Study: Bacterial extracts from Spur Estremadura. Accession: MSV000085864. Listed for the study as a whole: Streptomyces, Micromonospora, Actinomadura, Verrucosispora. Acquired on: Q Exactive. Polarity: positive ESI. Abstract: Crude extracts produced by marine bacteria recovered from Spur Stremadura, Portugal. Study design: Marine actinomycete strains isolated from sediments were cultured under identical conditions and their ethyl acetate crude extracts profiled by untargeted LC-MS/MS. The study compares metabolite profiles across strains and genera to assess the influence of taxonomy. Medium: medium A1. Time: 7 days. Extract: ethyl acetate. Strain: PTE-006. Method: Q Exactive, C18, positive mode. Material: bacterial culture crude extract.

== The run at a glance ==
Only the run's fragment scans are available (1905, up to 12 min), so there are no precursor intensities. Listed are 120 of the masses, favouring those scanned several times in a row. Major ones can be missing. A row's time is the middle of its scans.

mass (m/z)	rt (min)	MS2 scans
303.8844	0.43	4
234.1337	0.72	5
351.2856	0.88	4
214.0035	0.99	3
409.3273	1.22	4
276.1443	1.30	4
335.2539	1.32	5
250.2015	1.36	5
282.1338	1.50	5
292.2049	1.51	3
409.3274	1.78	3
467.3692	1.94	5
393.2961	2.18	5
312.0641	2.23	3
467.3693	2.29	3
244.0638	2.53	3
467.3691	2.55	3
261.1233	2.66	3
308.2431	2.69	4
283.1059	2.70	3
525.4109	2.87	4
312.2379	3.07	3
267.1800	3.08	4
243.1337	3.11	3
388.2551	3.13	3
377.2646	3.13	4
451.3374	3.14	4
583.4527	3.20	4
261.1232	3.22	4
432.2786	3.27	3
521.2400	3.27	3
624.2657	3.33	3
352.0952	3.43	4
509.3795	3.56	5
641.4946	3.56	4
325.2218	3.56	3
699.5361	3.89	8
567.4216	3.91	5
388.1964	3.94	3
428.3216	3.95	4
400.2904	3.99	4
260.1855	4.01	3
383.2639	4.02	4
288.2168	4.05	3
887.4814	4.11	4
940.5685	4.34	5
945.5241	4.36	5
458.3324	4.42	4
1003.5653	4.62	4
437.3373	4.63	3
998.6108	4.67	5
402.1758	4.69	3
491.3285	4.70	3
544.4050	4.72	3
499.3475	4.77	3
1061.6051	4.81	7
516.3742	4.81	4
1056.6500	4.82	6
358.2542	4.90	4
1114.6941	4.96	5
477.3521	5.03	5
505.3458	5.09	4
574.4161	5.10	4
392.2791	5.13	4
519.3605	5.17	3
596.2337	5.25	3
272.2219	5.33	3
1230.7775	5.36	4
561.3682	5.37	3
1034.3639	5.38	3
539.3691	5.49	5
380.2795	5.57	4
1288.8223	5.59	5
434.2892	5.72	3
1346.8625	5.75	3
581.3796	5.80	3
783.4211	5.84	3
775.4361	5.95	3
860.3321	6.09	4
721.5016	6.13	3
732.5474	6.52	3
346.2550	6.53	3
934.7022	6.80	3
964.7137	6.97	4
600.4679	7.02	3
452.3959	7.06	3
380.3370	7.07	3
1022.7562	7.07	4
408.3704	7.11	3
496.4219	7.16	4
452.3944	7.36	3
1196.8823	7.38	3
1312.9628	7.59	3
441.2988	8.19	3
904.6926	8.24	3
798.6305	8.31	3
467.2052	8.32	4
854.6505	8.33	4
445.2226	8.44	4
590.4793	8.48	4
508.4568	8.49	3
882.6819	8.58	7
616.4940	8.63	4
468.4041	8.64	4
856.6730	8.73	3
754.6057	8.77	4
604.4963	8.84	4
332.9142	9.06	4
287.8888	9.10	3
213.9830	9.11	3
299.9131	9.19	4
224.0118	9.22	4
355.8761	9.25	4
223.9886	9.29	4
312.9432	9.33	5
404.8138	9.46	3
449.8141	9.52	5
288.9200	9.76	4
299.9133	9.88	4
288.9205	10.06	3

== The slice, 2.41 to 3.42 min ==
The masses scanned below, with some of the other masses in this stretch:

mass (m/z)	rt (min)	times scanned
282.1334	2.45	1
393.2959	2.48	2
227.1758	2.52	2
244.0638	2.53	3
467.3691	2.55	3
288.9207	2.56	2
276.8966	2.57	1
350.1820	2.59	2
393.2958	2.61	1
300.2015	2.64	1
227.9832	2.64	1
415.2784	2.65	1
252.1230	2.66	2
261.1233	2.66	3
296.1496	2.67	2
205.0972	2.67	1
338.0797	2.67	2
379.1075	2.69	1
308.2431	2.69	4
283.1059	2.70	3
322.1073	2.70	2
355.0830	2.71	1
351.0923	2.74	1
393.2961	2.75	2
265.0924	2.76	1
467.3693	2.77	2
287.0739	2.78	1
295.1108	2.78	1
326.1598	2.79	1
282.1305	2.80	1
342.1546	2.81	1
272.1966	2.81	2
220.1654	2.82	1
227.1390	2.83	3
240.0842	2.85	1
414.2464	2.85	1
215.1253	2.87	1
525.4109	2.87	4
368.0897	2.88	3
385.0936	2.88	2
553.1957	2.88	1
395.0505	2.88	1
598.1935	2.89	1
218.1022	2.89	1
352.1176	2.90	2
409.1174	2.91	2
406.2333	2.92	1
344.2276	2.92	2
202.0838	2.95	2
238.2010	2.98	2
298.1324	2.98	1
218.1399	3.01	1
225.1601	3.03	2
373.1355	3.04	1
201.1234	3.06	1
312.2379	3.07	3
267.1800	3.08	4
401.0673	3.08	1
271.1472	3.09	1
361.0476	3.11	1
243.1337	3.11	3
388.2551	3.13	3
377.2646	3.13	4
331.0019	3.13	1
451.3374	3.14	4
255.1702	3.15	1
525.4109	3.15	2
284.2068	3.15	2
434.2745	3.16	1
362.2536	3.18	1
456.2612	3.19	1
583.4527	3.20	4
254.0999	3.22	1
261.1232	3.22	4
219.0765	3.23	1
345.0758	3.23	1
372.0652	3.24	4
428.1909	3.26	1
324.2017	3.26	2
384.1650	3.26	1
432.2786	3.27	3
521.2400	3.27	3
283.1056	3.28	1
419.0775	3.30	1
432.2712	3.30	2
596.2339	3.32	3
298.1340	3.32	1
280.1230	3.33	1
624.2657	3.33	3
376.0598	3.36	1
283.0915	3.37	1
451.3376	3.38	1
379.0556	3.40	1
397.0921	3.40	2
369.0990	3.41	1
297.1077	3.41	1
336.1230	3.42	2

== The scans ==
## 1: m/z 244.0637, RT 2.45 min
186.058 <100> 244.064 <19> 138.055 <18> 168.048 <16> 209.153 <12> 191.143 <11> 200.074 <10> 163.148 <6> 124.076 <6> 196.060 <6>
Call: Mass differences fit CO2 to 200.074. Ranked ion formulas (unconfirmed): C10H14NO4S+, score 0.87. The first would be C10H13NO4S as [M+H]+. Assuming C10H14NO4S+: assigned ions: 186.058 C8H12NO2S+, 168.048 C8H10NOS+, 138.055 C7H8NO2+. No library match.

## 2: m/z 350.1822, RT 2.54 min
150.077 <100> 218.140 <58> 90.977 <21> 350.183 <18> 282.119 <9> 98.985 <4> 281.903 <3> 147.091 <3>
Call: Fragment formulas: 282.119 C11H16N5O4+, 218.140 C11H16N5+, 150.077 C6H8N5+. Ion C16H24N5O4+, likely [M+H]+ of C16H23N5O4; structure open. Estimated probability 0.98. Class: Purine nucleosides.
Ranked candidates for C16H23N5O4 [M+H]+:
- 19% CC(C)=CCN(C)c1ncnc2c1ncn2C1OC(CO)C(O)C1O (in silico)
- 81% something else

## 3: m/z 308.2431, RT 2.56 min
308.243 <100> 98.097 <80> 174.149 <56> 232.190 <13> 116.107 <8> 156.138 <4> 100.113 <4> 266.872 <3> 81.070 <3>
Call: Peaks explained: 232.190 C12H26NO3+, 174.149 C9H20NO2+, 116.107 C6H14NO+, 98.097 C6H12N+. Ion C15H34NO5+, likely [M+H]+ of C15H33NO5; structure open. Estimated probability 0.91. Class: Organooxygen compounds.

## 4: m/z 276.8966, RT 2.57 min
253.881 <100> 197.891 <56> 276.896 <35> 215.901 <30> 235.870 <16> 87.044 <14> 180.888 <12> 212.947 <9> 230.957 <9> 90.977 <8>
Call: Reads as inorganic or metal-containing ion. Estimated probability 0.80.

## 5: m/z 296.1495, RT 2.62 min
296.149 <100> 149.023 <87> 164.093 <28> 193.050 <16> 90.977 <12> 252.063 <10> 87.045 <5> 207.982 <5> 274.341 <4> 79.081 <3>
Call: Assigned product ions: 193.050 C10H9O4+, 164.093 C6H14NO4+, 149.023 C8H5O3+, 87.045 C4H7O2+. Ion formula probably C15H22NO5+. Estimated probability 0.53.

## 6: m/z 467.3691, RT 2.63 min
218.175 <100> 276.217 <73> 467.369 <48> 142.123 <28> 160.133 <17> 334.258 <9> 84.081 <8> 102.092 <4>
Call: Assigned ions: 276.217 C14H30NO4+, 218.175 C11H24NO3+, 160.133 C8H18NO2+, 142.123 C8H16NO+. Ion formula probably C23H51N2O7+. Estimated probability 0.66.

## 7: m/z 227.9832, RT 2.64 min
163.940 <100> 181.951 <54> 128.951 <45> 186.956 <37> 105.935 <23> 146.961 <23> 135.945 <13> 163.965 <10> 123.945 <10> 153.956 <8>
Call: Reads as inorganic or metal-containing ion. Estimated probability 0.80.

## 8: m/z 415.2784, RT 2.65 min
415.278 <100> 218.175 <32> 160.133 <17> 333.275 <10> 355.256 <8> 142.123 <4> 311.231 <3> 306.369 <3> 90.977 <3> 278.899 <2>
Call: Peaks explained: 333.275 C17H37N2O4+, 218.175 C11H24NO3+, 160.133 C8H18NO2+, 142.123 C8H16NO+. Ion formula probably C19H40N2NaO6+. Estimated probability 0.50.

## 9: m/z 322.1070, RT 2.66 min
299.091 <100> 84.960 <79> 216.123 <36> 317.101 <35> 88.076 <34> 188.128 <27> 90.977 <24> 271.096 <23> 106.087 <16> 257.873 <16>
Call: By mass alone: 106.087 C4H12NO2+, 88.076 C4H10NO+. No confident formula. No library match.

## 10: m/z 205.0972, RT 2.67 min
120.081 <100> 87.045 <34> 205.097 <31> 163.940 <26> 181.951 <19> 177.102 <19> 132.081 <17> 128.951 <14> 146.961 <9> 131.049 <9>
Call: Mass differences fit CO to 177.102. Assigned ions: 120.081 C8H10N+, 87.045 C4H7O2+. [M+H]+ of C11H12N2O2; a weak lead is O=C1CNC(=O)C(Cc2ccccc2)N1 or something close to it. Estimated probability 0.55. Class: Carboxylic acids and derivatives.

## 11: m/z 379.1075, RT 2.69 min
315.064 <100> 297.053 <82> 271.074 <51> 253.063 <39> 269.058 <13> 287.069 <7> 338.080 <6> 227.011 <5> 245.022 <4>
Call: Likely iron adduct ion: FeC17H25NO5+. Estimated probability 0.65.

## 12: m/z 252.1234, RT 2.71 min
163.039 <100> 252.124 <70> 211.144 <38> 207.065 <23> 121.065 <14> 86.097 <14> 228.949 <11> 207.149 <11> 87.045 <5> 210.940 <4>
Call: Mass differences fit C2H7N to 207.065. Assigned product ions: 207.065 C11H11O4+, 163.039 C9H7O3+, 121.065 C8H9O+, 86.097 C5H12N+. Ion formula probably C13H18NO4+. Estimated probability 0.78.
Ranked candidates for C13H17NO4 [M+H]+:
- 6% CC(C)(N)COC(=O)C=Cc1ccc(O)c(O)c1 (in silico)
- 4% COC(=O)c1ccccc1C(=O)OCC(C)(C)N
- 90% something else

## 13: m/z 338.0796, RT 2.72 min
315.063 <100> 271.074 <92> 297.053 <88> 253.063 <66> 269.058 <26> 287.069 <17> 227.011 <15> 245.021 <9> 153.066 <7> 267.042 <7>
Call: Likely iron adduct ion: FeC13H20N3O4+. This scan alone may not settle the call. Estimated probability 0.76.

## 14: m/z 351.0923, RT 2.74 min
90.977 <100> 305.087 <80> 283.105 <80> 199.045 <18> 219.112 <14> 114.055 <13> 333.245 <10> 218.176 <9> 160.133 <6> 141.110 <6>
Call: Mass differences fit CH2O2 to 305.087. By mass alone: 114.055 C5H8NO2+. No confident formula. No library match.

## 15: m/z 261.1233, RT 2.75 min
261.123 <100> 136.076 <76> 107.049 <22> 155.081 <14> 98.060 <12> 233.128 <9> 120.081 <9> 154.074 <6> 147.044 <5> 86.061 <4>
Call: Assigned product ions: 233.128 C13H17N2O2+, 155.081 C7H11N2O2+, 147.044 C9H7O2+, 136.076 C8H10NO+, 107.049 C7H7O+, 98.060 C5H8NO+. Formula C14H16N2O3, ion [M+H]+. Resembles cyclo(tyrosyl-prolyl) (O=C1C(Cc2ccc(O)cc2)N=C(O)C2CCCN12) but not peak for peak; possibly an isomer. Compound class: Carboxylic acids and derivatives.

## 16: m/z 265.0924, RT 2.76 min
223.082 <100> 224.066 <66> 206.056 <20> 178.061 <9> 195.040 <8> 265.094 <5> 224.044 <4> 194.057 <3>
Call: Mass differences fit C2H2O to 223.082. Ranked ion formulas (unconfirmed): C11H13N4O4+, score 0.29. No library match.

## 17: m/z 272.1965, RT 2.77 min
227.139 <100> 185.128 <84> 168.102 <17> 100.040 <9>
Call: Mass differences fit C2H7N to 227.139. Ranked ion formulas (unconfirmed): C13H26N3O3+, score 0.84. The first would be C13H25N3O3 as [M+H]+. Assuming C13H26N3O3+: peaks explained: 227.139 C11H19N2O3+, 185.128 C9H17N2O2+. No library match.

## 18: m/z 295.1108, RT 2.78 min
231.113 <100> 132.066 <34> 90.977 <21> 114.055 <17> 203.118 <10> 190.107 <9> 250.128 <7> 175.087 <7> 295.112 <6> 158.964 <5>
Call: Ion C14H19N2O3S+, likely [M+H]+ of C14H18N2O3S; structure open. Estimated probability 0.86. Class: Carboxylic acids and derivatives. This scan alone may not settle the call.

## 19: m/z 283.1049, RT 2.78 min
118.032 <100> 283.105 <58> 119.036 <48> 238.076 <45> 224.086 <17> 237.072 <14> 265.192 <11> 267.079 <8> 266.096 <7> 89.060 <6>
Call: Elutes with scan 15, and together they fit one molecule, C14H16N2O3, as [M+H]+ there and [M+Na]+ here. That would make the ion C14H16N2NaO3+.

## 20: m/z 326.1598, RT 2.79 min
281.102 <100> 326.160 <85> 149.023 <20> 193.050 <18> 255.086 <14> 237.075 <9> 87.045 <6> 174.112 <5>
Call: Peaks explained: 281.102 C14H17O6+, 193.050 C10H9O4+, 149.023 C8H5O3+. Composition C16H24NO6+; not identified further. Estimated probability 0.97.

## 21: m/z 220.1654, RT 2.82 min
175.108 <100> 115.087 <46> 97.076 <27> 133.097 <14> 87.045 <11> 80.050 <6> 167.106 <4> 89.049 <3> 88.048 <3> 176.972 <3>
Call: Fragments: 175.108 C7H15N2O3+, 133.097 C5H13N2O2+, 115.087 C5H11N2O+, 97.076 C5H9N2+, 87.045 C4H7O2+, 80.050 C5H6N+. Composition C9H22N3O3+; not identified further. Estimated probability 1.00.

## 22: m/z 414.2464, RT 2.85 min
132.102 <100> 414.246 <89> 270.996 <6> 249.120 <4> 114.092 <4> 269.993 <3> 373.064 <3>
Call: By mass alone: 132.102 C6H14NO2+. Ranked ion formulas (unconfirmed): C19H37NNaO7+, score 0.29. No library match.

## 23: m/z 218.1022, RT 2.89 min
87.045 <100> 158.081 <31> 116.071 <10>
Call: Assigned product ions: 158.081 C7H12NO3+, 116.071 C5H10NO2+, 87.045 C4H7O2+. Ion C9H16NO5+, likely [M+H]+ of C9H15NO5; structure open. Estimated probability 0.97. Class: Carboxylic acids and derivatives.
Ranked candidates for C9H15NO5 [M+H]+:
- 7% CC(=O)OCCN1CC(O)CC1C(=O)O (in silico)
- 4% 2-[2-acetyloxyethyl(formyl)amino]ethyl acetate, CC(=O)OCCN(C=O)CCOC(C)=O
- 89% something else

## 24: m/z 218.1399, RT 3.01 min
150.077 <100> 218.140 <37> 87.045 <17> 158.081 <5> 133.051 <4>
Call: Fragments: 150.077 C6H8N5+, 133.051 C6H5N4+. Ion C11H16N5+, likely [M+H]+ of C11H15N5; structure open. Estimated probability 0.97.
Ranked candidates for C11H15N5 [M+H]+:
- 26% 7-methyl-N-(3-methylbut-2-enyl)purin-6-amine, CC(C)=CCNc1ncnc2ncn(C)c12
- 23% 9-methyl-N-(3-methylbut-2-enyl)purin-6-amine, CC(C)=CCNc1ncnc2c1ncn2C
- 51% something else

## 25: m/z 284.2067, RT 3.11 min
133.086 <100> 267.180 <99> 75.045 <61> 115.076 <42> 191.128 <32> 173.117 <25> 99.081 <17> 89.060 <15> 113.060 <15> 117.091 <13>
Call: Peaks explained: 267.180 C12H27O6+, 133.086 C6H13O3+. Ion C12H30NO6+, likely [M+NH4]+ of C12H26O6; structure open. Estimated probability 0.98.
Ranked candidates for C12H26O6 [M+NH4]+:
- 23% 3-[2,3-bis(3-hydroxypropoxy)propoxy]propan-1-ol, OCCCOCC(COCCCO)OCCCO
- 10% 1-[2,3-bis(2-hydroxypropoxy)propoxy]propan-2-ol, CC(O)COCC(COCC(C)O)OCC(C)O
- 67% something else

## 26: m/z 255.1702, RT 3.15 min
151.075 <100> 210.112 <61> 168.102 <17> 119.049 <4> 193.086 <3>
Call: Fragment formulas: 210.112 C11H16NO3+, 151.075 C9H11O2+. Ion C13H23N2O3+, likely [M+NH4]+ of C13H19NO3; structure open. Estimated probability 0.86.
Ranked candidates for C13H19NO3 [M+NH4]+:
- 15% CCCC(=O)NCCc1ccc(O)c(OC)c1 (in silico)
- 6% COc1cc(CCNC(=O)C(C)C)ccc1O (in silico)
- 79% something else

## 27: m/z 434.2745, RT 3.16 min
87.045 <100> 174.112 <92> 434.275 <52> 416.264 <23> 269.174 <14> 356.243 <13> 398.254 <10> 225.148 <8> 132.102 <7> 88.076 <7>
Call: Fragment formulas: 416.264 C21H38NO7+, 174.112 C8H16NO3+, 87.045 C4H7O2+. Ion C21H40NO8+, likely [M+H]+ of C21H39NO8; structure open. Estimated probability 0.77.

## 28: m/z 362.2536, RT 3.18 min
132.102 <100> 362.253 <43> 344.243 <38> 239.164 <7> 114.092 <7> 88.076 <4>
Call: Assigned ions: 344.243 C18H34NO5+, 132.102 C6H14NO2+, 114.092 C6H12NO+. Ion formula probably C18H36NO6+. Estimated probability 0.67.

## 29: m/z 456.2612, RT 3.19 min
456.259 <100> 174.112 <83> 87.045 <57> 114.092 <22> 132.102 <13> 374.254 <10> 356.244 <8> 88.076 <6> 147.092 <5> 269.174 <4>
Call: By mass alone: 147.092 C9H11N2+, 132.102 C6H14NO2+, 114.092 C6H12NO+, 88.076 C4H10NO+, 87.045 C4H7O2+. No confident formula. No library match.

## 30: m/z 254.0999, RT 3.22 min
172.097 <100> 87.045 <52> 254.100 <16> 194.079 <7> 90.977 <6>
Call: Peaks explained: 194.079 C8H13NNaO3+, 172.097 C8H14NO3+, 87.045 C4H7O2+. Tentatively 2-[acetyl(2-acetyloxyethyl)amino]ethyl acetate, CC(=O)OCCN(CCOC(C)=O)C(C)=O (C10H17NO5, [M+Na]+). Estimated probability 0.64. Class: Carboxylic acids and derivatives.
Ranked candidates for C10H17NO5 [M+Na]+:
- 64% 2-[acetyl(2-acetyloxyethyl)amino]ethyl acetate, CC(=O)OCCN(CCOC(C)=O)C(C)=O
- 36% something else

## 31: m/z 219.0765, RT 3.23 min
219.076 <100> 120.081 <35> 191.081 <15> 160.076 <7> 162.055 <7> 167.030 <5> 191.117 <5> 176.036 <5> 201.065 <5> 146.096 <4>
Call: Ion C11H11N2O3+, likely [M+H]+ of C11H10N2O3; structure open. Estimated probability 0.92.
Ranked candidates for C11H10N2O3 [M+H]+:
- 39% 7-amino-2,6-dimethylisoquinoline-3,5,8-trione, CC1=C(N)C(=O)c2cn(C)c(=O)cc2C1=O
- 61% something else

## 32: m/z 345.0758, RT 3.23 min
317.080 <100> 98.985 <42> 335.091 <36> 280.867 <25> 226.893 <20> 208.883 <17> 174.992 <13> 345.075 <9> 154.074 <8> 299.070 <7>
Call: Mass differences fit CO to 317.080. Ion formula probably C21H13O5+. This scan alone may not settle the call. Some main peaks are unassigned, so the spectrum may be mixed.

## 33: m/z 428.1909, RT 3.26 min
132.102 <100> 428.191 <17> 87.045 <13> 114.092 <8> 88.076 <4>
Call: Fragments: 132.102 C6H14NO2+, 87.045 C4H7O2+. Ion formula probably C20H30NO9+. Estimated probability 0.50.

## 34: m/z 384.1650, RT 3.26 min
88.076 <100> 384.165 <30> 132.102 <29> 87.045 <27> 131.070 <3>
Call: Fragment formulas: 132.102 C6H14NO2+, 88.076 C4H10NO+, 87.045 C4H7O2+. Ion formula probably C18H26NO8+. Estimated probability 0.79. Class: Benzene and substituted derivatives.

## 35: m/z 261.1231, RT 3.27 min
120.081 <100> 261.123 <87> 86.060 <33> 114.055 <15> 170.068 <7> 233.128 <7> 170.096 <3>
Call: Neutral losses: CO (carbon monoxide) to 233.128. Marker ions: 120.081 phenylalanine immonium. Tentative: cyclo(Phe-4-Hyp) (C14H16N2O3, [M+H]+), O=C1NC(Cc2ccccc2)C(=O)N2CC(O)CC12, or a close isomer. The isomer cyclo(-L-Phe-D-6-Hyp) (O=C1C(Cc2ccccc2)NC(=O)C2(O)CCCN12) fits about as well. Class: Carboxylic acids and derivatives.

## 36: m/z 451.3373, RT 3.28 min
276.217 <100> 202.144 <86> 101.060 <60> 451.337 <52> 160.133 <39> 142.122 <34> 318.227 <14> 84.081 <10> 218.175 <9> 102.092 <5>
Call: Ranked ion formulas (unconfirmed): C22H47N2O7+, score 0.74. Assuming C22H47N2O7+: fragments: 276.217 C14H30NO4+, 202.144 C10H20NO3+, 101.060 C5H9O2+. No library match.

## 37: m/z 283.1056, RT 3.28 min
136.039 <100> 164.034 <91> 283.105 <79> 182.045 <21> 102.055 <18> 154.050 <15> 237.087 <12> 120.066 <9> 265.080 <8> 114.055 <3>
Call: Appears at about the same time as scan 35, and the two masses fit one molecule, C14H16N2O3, as [M+H]+ there and [M+Na]+ here. So this ion is probably C14H16N2NaO3+.

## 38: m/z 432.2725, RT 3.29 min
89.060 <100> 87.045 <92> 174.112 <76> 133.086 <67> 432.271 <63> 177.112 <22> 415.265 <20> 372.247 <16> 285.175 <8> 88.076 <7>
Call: Ranked ion formulas (unconfirmed): C25H38NO5+, score 0.70; C18H43NO8P+, score 0.15; C23H39NNaO5+, score 0.14. The first would be C25H37NO5 as [M+H]+. Assuming C25H38NO5+: fragments: 174.112 C8H16NO3+, 87.045 C4H7O2+. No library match.

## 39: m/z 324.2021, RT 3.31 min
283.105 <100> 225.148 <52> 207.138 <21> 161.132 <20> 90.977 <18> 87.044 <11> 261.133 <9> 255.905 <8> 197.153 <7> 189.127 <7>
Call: By mass alone: 87.044 C4H7O2+. No confident formula. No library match.

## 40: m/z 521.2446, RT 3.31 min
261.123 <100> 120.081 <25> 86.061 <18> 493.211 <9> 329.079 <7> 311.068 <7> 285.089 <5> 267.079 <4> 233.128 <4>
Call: Appears at about the same time as scan 35, and the two masses fit one molecule, C14H16N2O3, as [M+H]+ there and [2M+H]+ here. Going by this scan only: Possibly a dimer of the ion at 261.123. By mass alone: 120.081 C8H10N+, 86.061 C4H8NO+. Commonly read as 120.081 (phenylalanine immonium), though other structures fit. No confident formula. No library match.

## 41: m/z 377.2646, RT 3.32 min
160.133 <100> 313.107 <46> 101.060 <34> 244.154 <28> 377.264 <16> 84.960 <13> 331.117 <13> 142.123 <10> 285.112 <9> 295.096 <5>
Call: By mass alone: 142.123 C8H16NO+, 101.060 C5H9O2+. No confident formula. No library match.

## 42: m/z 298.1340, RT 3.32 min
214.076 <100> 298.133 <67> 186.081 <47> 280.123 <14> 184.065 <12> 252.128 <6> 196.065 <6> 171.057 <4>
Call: Mass differences fit H2O to 280.123. Ion formula probably C12H20N5O2S+. This ion alone may not settle the call. Estimated probability 0.65.

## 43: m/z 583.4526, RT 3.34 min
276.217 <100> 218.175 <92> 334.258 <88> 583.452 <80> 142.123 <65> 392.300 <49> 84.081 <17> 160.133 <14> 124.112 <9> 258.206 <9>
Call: By mass alone: 142.123 C8H16NO+, 124.112 C8H14N+, 84.081 C5H10N+. Commonly read as 84.081 (lysine or pipecolate immonium), though other structures fit. No confident formula. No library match.

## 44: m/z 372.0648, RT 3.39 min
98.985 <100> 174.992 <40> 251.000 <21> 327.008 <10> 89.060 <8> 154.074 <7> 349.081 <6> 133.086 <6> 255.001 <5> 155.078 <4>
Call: Mass differences fit C2H7N to 327.008. By mass alone: 133.086 C6H13O3+, 89.060 C4H9O2+. No confident formula. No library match.

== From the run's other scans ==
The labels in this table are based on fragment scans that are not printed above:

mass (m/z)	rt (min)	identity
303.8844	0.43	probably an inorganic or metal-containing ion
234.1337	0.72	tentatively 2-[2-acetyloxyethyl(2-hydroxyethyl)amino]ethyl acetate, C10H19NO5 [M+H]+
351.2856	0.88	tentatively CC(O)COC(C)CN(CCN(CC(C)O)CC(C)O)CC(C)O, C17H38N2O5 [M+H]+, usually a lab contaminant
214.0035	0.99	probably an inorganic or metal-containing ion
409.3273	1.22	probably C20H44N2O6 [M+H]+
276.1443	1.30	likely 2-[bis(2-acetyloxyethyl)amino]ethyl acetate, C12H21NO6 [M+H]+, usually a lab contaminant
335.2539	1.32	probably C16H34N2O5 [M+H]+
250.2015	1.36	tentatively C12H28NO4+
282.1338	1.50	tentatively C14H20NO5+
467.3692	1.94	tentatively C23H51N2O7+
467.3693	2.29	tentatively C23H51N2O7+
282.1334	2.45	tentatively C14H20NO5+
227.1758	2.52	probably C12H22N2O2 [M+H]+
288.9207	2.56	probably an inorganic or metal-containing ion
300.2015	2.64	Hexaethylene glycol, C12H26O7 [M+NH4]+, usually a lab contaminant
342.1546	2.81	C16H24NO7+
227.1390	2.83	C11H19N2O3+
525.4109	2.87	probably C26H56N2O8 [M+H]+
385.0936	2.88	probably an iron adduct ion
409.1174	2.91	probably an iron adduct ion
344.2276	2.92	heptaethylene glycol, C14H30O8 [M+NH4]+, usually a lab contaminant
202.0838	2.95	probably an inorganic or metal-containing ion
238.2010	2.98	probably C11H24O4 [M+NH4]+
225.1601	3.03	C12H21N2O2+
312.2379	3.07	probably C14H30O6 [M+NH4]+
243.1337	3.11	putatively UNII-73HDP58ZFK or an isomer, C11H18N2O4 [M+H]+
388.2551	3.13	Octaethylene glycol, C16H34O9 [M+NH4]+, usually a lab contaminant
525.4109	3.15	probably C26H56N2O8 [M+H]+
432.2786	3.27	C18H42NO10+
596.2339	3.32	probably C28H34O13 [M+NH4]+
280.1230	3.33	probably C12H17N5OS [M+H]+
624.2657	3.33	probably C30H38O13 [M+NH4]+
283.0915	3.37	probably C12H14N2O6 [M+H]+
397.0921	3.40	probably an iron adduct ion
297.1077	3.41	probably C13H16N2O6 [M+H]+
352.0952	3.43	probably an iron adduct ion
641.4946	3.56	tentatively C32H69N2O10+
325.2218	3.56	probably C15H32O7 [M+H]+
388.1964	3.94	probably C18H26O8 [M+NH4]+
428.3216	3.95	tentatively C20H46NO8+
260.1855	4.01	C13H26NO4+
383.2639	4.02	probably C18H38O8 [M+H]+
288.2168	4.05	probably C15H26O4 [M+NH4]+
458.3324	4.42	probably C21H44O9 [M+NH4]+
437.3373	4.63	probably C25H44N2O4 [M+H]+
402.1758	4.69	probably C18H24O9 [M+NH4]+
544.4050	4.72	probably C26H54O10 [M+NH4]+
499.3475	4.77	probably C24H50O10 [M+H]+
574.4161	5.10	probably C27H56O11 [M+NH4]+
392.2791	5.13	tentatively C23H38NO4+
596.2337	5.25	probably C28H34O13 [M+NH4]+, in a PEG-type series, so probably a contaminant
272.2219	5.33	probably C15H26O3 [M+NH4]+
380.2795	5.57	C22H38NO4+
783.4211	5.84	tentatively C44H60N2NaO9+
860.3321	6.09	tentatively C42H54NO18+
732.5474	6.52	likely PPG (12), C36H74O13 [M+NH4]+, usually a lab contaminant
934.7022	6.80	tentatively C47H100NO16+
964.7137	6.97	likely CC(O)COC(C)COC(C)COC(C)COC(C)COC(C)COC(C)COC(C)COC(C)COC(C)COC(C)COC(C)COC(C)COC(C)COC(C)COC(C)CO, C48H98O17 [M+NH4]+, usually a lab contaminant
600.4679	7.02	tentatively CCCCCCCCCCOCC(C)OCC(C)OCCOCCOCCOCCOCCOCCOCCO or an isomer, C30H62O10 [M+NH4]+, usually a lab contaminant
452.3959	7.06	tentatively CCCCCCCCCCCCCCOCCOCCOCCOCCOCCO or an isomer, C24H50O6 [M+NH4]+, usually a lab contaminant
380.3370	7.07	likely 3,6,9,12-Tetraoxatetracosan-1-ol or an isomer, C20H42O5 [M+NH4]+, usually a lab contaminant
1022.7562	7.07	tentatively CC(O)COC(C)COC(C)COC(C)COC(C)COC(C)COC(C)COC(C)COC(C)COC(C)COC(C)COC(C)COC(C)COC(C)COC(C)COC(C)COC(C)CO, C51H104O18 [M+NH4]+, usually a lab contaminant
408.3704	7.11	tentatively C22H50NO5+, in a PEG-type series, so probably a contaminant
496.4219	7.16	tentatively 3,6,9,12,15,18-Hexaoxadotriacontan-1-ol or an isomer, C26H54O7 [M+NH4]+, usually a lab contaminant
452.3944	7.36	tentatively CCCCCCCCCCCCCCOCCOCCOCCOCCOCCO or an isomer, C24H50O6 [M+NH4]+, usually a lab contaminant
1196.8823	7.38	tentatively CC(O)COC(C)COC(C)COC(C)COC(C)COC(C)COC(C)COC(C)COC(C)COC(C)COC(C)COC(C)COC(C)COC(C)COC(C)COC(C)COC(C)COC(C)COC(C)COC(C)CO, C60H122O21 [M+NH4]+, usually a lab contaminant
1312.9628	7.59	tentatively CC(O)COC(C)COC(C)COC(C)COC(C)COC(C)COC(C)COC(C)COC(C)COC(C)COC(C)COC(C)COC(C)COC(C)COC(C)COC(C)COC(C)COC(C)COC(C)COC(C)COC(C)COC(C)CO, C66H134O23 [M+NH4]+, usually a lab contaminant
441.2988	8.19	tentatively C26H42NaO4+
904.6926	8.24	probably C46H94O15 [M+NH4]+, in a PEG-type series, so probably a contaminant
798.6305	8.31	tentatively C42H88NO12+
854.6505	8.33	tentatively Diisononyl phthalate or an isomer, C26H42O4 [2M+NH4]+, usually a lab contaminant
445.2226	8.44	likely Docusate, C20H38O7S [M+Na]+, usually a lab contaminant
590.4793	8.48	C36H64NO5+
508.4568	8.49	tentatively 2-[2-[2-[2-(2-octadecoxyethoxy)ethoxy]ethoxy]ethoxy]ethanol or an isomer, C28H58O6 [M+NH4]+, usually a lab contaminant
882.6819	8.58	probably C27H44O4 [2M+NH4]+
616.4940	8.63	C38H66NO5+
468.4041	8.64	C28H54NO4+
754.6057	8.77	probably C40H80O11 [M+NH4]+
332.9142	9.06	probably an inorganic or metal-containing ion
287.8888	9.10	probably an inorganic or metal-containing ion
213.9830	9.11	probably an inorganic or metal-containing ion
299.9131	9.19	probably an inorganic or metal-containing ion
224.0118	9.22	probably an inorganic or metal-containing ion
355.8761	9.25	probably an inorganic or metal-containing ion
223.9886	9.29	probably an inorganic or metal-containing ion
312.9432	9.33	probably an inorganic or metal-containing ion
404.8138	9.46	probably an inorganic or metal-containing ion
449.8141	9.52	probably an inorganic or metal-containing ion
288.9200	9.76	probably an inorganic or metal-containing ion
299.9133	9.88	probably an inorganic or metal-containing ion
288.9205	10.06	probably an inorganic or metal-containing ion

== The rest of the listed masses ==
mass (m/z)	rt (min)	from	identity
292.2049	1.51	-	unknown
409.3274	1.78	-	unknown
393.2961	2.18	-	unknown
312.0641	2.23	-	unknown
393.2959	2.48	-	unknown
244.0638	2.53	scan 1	unknown
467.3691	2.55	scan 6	tentatively C23H51N2O7+
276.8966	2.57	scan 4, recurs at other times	probably an inorganic or metal-containing ion (perhaps background, or a peak's tail)
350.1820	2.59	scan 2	probably C16H23N5O4 [M+H]+
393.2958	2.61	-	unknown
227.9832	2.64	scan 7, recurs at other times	probably an inorganic or metal-containing ion (perhaps background, or a peak's tail)
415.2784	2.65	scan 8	tentatively C19H40N2NaO6+
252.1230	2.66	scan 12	tentatively C13H18NO4+
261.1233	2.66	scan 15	tentatively cyclo(tyrosyl-prolyl) or an isomer, C14H16N2O3 [M+H]+
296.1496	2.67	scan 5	tentatively C15H22NO5+
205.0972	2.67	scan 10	tentatively O=C1CNC(=O)C(Cc2ccccc2)N1 or an isomer, C11H12N2O2 [M+H]+
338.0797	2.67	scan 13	probably an iron adduct ion
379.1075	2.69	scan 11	probably an iron adduct ion
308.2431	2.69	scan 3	probably C15H33NO5 [M+H]+
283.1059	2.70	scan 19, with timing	probably [M+Na]+ of the molecule that gives 261.1233 (tentatively cyclo(tyrosyl-prolyl) or an isomer)
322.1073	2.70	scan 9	unknown
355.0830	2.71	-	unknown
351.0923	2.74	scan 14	unknown
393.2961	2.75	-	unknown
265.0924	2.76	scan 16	unknown
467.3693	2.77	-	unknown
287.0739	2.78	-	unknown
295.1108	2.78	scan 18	probably C14H18N2O3S [M+H]+
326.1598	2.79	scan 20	C16H24NO6+
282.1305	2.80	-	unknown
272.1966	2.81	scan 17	unknown
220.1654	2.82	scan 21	C9H22N3O3+
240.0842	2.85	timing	probably [M+Na]+ of the molecule that gives 218.1022 (C9H15NO5)
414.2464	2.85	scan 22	unknown
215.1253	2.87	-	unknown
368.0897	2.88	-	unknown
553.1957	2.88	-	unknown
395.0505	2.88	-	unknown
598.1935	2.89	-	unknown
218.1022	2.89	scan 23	probably C9H15NO5 [M+H]+
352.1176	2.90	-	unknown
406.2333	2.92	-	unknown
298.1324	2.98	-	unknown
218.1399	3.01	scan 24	probably C11H15N5 [M+H]+
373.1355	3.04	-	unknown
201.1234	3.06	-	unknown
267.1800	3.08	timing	probably [M+H]+ of the molecule that gives 284.2068 (C12H26O6)
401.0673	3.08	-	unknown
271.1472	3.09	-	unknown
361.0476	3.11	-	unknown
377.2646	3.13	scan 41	unknown
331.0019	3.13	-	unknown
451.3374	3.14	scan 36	unknown
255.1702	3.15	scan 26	probably C13H19NO3 [M+NH4]+
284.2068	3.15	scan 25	probably C12H26O6 [M+NH4]+
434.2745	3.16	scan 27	probably C21H39NO8 [M+H]+
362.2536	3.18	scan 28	tentatively C18H36NO6+
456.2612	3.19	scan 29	unknown
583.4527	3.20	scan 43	unknown
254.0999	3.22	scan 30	tentatively 2-[acetyl(2-acetyloxyethyl)amino]ethyl acetate, C10H17NO5 [M+Na]+, usually a lab contaminant
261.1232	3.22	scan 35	tentatively cyclo(Phe-4-Hyp) or an isomer, C14H16N2O3 [M+H]+
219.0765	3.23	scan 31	probably C11H10N2O3 [M+H]+
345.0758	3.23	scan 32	tentatively C21H13O5+ (the spectrum may be mixed)
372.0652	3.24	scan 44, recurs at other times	unknown (perhaps background, or a peak's tail)
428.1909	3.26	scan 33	tentatively C20H30NO9+
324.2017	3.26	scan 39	unknown
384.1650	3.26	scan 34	tentatively C18H26NO8+
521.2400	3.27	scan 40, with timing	probably [2M+H]+ of the molecule that gives 261.1232 (tentatively cyclo(Phe-4-Hyp) or an isomer)
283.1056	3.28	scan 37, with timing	probably [M+Na]+ of the molecule that gives 261.1232 (tentatively cyclo(Phe-4-Hyp) or an isomer)
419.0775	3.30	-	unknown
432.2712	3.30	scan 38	unknown
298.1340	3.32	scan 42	tentatively C12H20N5O2S+
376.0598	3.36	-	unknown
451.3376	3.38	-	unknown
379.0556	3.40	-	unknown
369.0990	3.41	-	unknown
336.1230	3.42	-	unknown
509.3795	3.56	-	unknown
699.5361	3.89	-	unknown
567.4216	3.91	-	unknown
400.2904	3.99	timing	probably [M+NH4]+ of the molecule that gives 383.2639 (C18H38O8)
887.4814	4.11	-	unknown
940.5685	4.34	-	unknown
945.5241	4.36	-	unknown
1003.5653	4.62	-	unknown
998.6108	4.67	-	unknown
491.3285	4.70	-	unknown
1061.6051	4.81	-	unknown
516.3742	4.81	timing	probably [M+NH4]+ of the molecule that gives 499.3475 (C24H50O10)
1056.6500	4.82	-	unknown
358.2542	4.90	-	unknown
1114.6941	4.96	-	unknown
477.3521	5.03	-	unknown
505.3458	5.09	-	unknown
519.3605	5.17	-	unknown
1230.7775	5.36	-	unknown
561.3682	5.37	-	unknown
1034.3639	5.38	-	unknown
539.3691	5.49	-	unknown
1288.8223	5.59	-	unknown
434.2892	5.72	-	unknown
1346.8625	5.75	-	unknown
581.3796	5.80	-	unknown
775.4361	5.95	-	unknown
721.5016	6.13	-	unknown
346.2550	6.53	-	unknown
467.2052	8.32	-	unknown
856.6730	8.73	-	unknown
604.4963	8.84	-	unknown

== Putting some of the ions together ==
- At 2.66 min, 2 masses probably come from one molecule, tentatively cyclo(tyrosyl-prolyl) or an isomer (C14H16N2O3): 261.1233 [M+H]+ and 283.1059 [M+Na]+.
- At 2.89 min, 2 masses probably come from one molecule, C9H15NO5: 218.1022 [M+H]+ and 240.0842 [M+Na]+.
- At 3.15 min, 2 masses probably come from one molecule, C12H26O6: 284.2068 [M+NH4]+ and 267.1800 [M+H]+.
- At 3.22 min, 3 masses probably come from one molecule, tentatively cyclo(Phe-4-Hyp) or an isomer (C14H16N2O3): 261.1232 [M+H]+, 283.1056 [M+Na]+ and 521.2400 [2M+H]+.
- At 4.02 min, 2 masses probably come from one molecule, C18H38O8: 383.2639 [M+H]+ and 400.2904 [M+NH4]+.
- At 4.77 min, 2 masses probably come from one molecule, C24H50O10: 499.3475 [M+H]+ and 516.3742 [M+NH4]+.